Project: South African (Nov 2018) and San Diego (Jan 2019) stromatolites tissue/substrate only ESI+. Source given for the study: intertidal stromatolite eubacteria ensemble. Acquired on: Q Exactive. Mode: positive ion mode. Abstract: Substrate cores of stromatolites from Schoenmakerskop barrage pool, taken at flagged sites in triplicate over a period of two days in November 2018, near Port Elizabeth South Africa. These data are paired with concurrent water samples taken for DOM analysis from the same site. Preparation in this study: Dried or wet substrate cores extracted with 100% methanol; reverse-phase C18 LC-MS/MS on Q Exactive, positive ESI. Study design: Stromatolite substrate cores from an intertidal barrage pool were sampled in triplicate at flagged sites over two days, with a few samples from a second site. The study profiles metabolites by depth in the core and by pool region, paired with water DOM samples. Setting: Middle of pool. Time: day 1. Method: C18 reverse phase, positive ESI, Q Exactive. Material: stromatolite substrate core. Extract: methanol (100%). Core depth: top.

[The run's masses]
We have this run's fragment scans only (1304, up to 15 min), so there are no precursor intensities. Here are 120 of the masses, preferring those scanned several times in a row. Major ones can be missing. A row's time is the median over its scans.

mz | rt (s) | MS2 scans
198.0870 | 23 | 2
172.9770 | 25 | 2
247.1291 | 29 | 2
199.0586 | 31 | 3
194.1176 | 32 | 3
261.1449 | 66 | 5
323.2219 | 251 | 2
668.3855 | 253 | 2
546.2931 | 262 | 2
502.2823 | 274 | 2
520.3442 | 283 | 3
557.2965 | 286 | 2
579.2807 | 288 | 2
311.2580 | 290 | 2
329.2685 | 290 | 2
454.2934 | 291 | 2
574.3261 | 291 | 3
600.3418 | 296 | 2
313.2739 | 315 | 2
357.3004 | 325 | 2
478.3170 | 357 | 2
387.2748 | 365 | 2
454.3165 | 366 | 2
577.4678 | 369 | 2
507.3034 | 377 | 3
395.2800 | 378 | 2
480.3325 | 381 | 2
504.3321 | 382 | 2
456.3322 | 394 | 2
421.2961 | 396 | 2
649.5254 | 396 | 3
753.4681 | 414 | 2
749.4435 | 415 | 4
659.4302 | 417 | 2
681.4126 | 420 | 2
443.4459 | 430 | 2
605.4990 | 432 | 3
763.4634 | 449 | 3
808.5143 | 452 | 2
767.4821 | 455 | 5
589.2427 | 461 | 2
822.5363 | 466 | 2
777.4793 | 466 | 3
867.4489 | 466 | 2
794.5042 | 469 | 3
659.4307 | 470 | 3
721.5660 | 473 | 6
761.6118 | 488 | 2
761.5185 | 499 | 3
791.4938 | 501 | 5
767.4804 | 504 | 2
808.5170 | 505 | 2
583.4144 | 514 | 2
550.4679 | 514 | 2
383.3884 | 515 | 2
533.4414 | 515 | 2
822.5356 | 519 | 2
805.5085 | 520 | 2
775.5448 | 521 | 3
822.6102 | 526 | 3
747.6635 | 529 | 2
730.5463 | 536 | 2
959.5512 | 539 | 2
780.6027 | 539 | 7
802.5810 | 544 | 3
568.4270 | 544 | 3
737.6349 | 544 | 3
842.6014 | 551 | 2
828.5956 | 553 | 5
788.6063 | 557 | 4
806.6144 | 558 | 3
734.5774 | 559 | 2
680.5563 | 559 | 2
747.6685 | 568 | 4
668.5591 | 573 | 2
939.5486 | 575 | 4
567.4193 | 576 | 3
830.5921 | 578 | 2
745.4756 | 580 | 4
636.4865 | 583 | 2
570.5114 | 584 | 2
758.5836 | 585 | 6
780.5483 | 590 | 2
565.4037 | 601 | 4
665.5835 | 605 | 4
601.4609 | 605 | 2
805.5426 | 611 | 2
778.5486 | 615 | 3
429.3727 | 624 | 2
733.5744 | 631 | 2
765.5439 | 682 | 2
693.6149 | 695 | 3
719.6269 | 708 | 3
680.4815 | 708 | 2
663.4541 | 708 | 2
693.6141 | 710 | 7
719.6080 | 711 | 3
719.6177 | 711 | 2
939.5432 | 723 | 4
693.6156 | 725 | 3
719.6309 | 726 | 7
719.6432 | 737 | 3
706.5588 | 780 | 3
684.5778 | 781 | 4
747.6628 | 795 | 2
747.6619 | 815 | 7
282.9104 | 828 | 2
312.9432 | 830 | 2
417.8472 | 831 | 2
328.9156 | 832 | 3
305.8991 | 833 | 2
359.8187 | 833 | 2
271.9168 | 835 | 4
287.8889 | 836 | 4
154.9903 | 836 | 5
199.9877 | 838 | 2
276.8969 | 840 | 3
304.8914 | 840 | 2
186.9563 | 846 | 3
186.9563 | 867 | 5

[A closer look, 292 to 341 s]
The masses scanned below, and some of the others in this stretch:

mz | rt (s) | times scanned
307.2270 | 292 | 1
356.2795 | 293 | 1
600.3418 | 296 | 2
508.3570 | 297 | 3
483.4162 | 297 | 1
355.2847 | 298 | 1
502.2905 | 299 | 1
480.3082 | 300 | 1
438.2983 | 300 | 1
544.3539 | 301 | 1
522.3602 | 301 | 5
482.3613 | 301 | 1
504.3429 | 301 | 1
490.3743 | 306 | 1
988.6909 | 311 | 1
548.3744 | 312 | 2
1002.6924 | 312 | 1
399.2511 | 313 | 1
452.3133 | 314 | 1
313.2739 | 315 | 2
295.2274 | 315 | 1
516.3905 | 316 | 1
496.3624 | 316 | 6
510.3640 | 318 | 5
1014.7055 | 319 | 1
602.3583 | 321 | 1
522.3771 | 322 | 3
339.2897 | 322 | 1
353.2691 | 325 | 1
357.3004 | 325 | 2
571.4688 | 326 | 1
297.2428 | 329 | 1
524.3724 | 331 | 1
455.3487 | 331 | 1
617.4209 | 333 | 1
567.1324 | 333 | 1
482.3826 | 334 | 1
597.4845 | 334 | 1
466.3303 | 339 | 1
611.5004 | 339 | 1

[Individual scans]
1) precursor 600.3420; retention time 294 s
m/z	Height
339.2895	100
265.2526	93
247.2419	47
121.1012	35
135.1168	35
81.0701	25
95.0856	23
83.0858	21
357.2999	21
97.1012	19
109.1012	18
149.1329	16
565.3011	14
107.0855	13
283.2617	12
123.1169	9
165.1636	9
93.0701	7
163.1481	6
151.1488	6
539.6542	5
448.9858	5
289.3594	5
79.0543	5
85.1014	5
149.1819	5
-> A weak lead: SQMG 18:1, C27H50O11S, [M+NH4]+. (p = 0.57).
Fragment ions:
- 357.2999 = C21H41O4+
- 339.2895 = C21H39O3+
- 265.2526 = C18H33O+
- 247.2419 = C18H31+
- 165.1636 = C12H21+
- 163.1481 = C12H19+
- 151.1488 = C11H19+
- 149.1329 = C11H17+
- 135.1168 = C10H15+
- 123.1169 = C9H15+
- 121.1012 = C9H13+
- 109.1012 = C8H13+
- 107.0855 = C8H11+
- 97.1012 = C7H13+
- 95.0856 = C7H11+
- 93.0701 = C7H9+
- 85.1014 = C6H13+
- 83.0858 = C6H11+
- 81.0701 = C6H9+
- 79.0543 = C6H7+

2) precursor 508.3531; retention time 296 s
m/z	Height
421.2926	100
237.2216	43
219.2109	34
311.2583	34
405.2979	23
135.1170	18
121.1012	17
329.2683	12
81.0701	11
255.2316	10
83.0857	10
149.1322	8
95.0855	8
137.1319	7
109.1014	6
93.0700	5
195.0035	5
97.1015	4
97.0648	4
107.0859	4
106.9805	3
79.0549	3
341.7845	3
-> Fragments with one fitting formula: 149.1322 C11H17+, 137.1319 C10H17+, 135.1170 C10H15+, 121.1012 C9H13+, 109.1014 C8H13+, 95.0855 C7H11+, 93.0700 C7H9+, 83.0857 C6H11+, 81.0701 C6H9+.

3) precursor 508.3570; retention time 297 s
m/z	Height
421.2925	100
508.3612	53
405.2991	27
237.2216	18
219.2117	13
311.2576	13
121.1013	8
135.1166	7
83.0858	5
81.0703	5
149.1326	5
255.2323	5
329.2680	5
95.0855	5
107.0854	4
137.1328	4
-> Fragments with one fitting formula: 149.1326 C11H17+, 135.1166 C10H15+, 121.1013 C9H13+, 83.0858 C6H11+, 81.0703 C6H9+.

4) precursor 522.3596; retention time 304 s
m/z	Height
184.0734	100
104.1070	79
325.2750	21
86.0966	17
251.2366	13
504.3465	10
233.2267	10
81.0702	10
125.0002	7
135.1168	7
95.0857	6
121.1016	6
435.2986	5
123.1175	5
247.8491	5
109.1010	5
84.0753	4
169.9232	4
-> Tentative formulas, best first: C33H48NO4+, score 0.69. Assuming C33H48NO4+: assigned ions: 504.3465 C33H46NO3+, 325.2750 C20H37O3+, 251.2366 C17H31O+, 233.2267 C17H29+, 135.1168 C10H15+, 123.1175 C9H15+, 121.1016 C9H13+, 109.1010 C8H13+, 104.1070 C5H14NO+, 95.0857 C7H11+, 86.0966 C5H12N+, 81.0702 C6H9+.

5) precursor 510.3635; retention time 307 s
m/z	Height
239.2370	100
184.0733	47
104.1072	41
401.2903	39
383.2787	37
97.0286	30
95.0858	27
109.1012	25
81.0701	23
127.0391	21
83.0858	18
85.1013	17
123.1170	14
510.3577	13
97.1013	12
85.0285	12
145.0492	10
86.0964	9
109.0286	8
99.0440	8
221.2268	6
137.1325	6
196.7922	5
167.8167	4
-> Fragments with one fitting formula: 137.1325 C10H17+, 127.0391 C6H7O3+, 123.1170 C9H15+, 109.1012 C8H13+, 109.0286 C6H5O2+, 104.1072 C5H14NO+, 99.0440 C5H7O2+, 97.1013 C7H13+, 97.0286 C5H5O2+, 95.0858 C7H11+, 86.0964 C5H12N+, 85.1013 C6H13+, 85.0285 C4H5O2+, 83.0858 C6H11+, 81.0701 C6H9+. Commonly read as 104.1072 (choline), though other structures fit.

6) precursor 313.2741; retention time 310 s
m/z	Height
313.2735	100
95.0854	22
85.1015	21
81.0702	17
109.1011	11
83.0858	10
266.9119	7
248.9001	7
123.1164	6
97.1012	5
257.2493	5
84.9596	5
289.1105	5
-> Likely the lipid MG 16:0 (C19H38O4, [M+H-H2O]+). (p = 0.73).
Fragment ions:
- 313.2735 = C19H37O3+ precursor
- 123.1164 = C9H15+
- 109.1011 = C8H13+
- 97.1012 = C7H13+
- 95.0854 = C7H11+
- 85.1015 = C6H13+
- 83.0858 = C6H11+
- 81.0702 = C6H9+

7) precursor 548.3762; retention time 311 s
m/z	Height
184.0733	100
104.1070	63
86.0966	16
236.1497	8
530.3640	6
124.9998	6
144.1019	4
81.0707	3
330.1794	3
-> Fragments with one fitting formula: 104.1070 C5H14NO+, 86.0966 C5H12N+. Commonly read as 104.1070 (choline), though other structures fit.

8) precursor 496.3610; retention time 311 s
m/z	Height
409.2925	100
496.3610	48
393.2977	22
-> Tentative composition C26H51NNaO6+. A better scan would help confirm this. (p = 0.73).
Fragment ions:
- 496.3610 = C26H51NNaO6+ precursor
- 409.2925 = C22H42NaO5+ (loss of C4H9NO)
- 393.2977 = C22H42NaO4+

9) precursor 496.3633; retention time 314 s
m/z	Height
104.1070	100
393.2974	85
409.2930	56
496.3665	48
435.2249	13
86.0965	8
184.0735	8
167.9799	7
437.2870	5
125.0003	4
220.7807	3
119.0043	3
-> Tentative composition C26H51NNaO6+. A better scan would help confirm this. (p = 0.58).
Fragment ions:
- 496.3665 = C26H51NNaO6+ precursor
- 437.2870 = C23H42NaO6+ (loss of C3H9N)
- 409.2930 = C22H42NaO5+ (loss of C4H9NO)
- 393.2974 = C22H42NaO4+
- 104.1070 = C5H14NO+
- 86.0965 = C5H12N+

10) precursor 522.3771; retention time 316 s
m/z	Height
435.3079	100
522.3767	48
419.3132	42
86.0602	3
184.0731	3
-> The ion is C28H53NNaO6+. A better scan would help confirm this. (p = 0.90).
Fragment ions:
- 522.3767 = C28H53NNaO6+ precursor
- 435.3079 = C24H44NaO5+ (loss of C4H9NO)
- 419.3132 = C24H44NaO4+

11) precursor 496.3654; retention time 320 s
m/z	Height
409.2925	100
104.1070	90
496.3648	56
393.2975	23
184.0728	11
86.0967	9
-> Fragments with one fitting formula: 104.1070 C5H14NO+, 86.0967 C5H12N+. Commonly read as 104.1070 (choline), though other structures fit.

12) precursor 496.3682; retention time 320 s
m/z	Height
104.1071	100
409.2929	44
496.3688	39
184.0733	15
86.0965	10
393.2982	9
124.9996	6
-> Fragments with one fitting formula: 104.1071 C5H14NO+, 86.0965 C5H12N+. Commonly read as 104.1071 (choline), though other structures fit.

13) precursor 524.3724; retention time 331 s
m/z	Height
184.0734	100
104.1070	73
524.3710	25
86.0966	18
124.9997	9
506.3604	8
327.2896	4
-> LPC 18:0, C26H54NO7P, [M+H]+; lysophosphatidylcholine by its class-specific fragments.
Fragment ions:
- 524.3710 = C26H55NO7P+ precursor
- 506.3604 = C26H53NO6P+ (loss of H2O)
- 184.0734 = C5H15NO4P+
- 124.9997 = C2H6O4P+
- 104.1070 = C5H14NO+
- 86.0966 = C5H12N+

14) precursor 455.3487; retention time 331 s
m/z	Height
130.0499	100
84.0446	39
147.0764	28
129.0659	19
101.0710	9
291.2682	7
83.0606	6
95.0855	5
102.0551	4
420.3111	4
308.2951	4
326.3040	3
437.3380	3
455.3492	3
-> Ion C25H47N2O5+, likely [M+H]+ of C25H46N2O5; structure open. (p = 0.92). Class: Carboxylic acids and derivatives.
Fragment ions:
- 455.3492 = C25H47N2O5+ precursor
- 291.2682 = C20H35O+
- 147.0764 = C5H11N2O3+
- 130.0499 = C5H8NO3+
- 129.0659 = C5H9N2O2+
- 102.0551 = C4H8NO2+
- 101.0710 = C4H9N2O+
- 95.0855 = C7H11+
- 84.0446 = C4H6NO+
- 83.0606 = C4H7N2+

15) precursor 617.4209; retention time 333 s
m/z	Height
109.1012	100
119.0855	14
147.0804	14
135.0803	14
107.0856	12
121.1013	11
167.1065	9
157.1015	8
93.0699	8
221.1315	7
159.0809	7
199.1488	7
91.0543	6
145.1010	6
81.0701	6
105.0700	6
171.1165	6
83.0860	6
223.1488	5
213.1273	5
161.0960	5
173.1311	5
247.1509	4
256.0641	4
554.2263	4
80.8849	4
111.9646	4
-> Ion C40H57O5+, likely [M+H]+ of C40H56O5; structure open. (p = 0.93). Class: Prenol lipids.
Fragment ions:
- 223.1488 = C17H19+
- 213.1273 = C15H17O+
- 199.1488 = C15H19+
- 171.1165 = C13H15+
- 167.1065 = C10H15O2+
- 161.0960 = C11H13O+
- 159.0809 = C11H11O+
- 157.1015 = C12H13+
- 147.0804 = C10H11O+
- 145.1010 = C11H13+
- 135.0803 = C9H11O+
- 121.1013 = C9H13+
- 119.0855 = C9H11+
- 109.1012 = C8H13+
- 107.0856 = C8H11+
- 105.0700 = C8H9+
- 93.0699 = C7H9+
- 91.0543 = C7H7+
- 83.0860 = C6H11+
- 81.0701 = C6H9+
Possible structures for C40H56O5 [M+H]+ (probability):
- 44% Fucoxanthinol, CC(C=C=C1C(C)(C)CC(O)CC1(C)O)=CC=CC(C)=CC=CC=C(C)C=CC=C(C)C(=O)CC12OC1(C)CC(O)CC2(C)C
- 5% Allenicmytiloxanthin, CC(C=C=C1C(C)(C)CC(O)CC1(C)O)=CC=CC(C)=CC=CC=C(C)C=CC=C(C)C(O)=CC(=O)C1(C)CC(O)CC1(C)C
- 5% CC(C=CC=C(C)C=CC12OC1(C)CC(O)CC2(C)C)=CC=CC=C(C)C=CC=C(C=C=C1C(C)(C)CC(O)CC1(C)O)CO
- 46% something else

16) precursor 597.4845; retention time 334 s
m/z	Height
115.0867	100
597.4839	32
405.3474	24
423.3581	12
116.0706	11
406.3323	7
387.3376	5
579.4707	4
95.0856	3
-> Ion C34H65N2O6+, likely [M+H]+ of C34H64N2O6; structure open. (p = 0.96). Class: Carboxylic acids and derivatives.
Fragment ions:
- 597.4839 = C34H65N2O6+ precursor
- 423.3581 = C25H47N2O3+
- 406.3323 = C25H44NO3+
- 405.3474 = C25H45N2O2+
- 116.0706 = C5H10NO2+
- 115.0867 = C5H11N2O+

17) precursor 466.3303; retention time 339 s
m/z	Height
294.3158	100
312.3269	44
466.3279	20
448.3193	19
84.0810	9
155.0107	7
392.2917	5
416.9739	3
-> Ion C23H49NO6P+, likely [M+H]+ of C23H48NO6P; structure open. (p = 0.97).
Fragment ions:
- 466.3279 = C23H49NO6P+ precursor
- 448.3193 = C23H47NO5P+ (loss of H2O)
- 392.2917 = C20H43NO4P+ (loss of C3H6O2)
- 312.3269 = C20H42NO+
- 294.3158 = C20H40N+
- 155.0107 = C3H8O5P+
- 84.0810 = C5H10N+

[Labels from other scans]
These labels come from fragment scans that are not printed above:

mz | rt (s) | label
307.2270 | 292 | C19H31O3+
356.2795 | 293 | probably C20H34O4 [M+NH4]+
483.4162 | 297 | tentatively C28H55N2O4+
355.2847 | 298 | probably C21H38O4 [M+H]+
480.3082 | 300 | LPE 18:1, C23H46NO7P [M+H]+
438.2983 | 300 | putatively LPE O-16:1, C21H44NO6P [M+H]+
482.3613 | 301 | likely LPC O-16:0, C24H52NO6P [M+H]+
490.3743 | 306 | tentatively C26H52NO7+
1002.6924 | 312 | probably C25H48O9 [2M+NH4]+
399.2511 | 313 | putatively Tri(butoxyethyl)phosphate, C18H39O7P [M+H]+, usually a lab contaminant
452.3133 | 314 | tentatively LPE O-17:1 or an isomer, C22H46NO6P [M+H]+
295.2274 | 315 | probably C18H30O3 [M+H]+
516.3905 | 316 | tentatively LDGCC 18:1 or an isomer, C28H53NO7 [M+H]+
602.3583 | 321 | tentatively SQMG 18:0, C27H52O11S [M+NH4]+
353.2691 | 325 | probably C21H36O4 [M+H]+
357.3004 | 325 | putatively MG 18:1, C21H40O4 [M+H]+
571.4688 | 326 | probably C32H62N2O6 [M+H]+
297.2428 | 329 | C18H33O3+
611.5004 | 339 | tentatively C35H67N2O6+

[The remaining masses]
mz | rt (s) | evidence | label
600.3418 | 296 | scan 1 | tentatively SQMG 18:1, C27H50O11S [M+NH4]+
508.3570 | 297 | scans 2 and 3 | no label
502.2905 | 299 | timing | probably [M+Na]+ of the molecule that gives 480.3082 (LPE 18:1)
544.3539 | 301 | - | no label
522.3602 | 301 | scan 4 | no label
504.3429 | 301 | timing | probably [M+Na]+ of the molecule that gives 482.3613 (likely LPC O-16:0)
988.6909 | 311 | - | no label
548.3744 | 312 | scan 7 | no label
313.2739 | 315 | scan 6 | likely MG 16:0, C19H38O4 [M+H-H2O]+
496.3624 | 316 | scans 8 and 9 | tentatively C26H51NNaO6+
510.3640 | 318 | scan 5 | no label
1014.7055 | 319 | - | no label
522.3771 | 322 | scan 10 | probably C28H53NNaO6+
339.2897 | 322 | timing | probably [M+H-H2O]+ of the molecule that gives 357.3004 (putatively MG 18:1)
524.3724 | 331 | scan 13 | LPC 18:0, C26H54NO7P [M+H]+
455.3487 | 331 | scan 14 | probably C25H46N2O5 [M+H]+
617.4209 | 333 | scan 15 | probably C40H56O5 [M+H]+
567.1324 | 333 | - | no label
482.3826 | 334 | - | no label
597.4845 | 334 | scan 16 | probably C34H64N2O6 [M+H]+
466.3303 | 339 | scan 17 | probably C23H48NO6P [M+H]+

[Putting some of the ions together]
- At 300 s, 2 masses probably come from one molecule, LPE 18:1 (C23H46NO7P): 480.3082 [M+H]+ and 502.2905 [M+Na]+.
- At 301 s, 2 masses probably come from one molecule, likely LPC O-16:0 (C24H52NO6P): 482.3613 [M+H]+ and 504.3429 [M+Na]+.
- At 325 s, 2 masses probably come from one molecule, putatively MG 18:1 (C21H40O4): 357.3004 [M+H]+ and 339.2897 [M+H-H2O]+.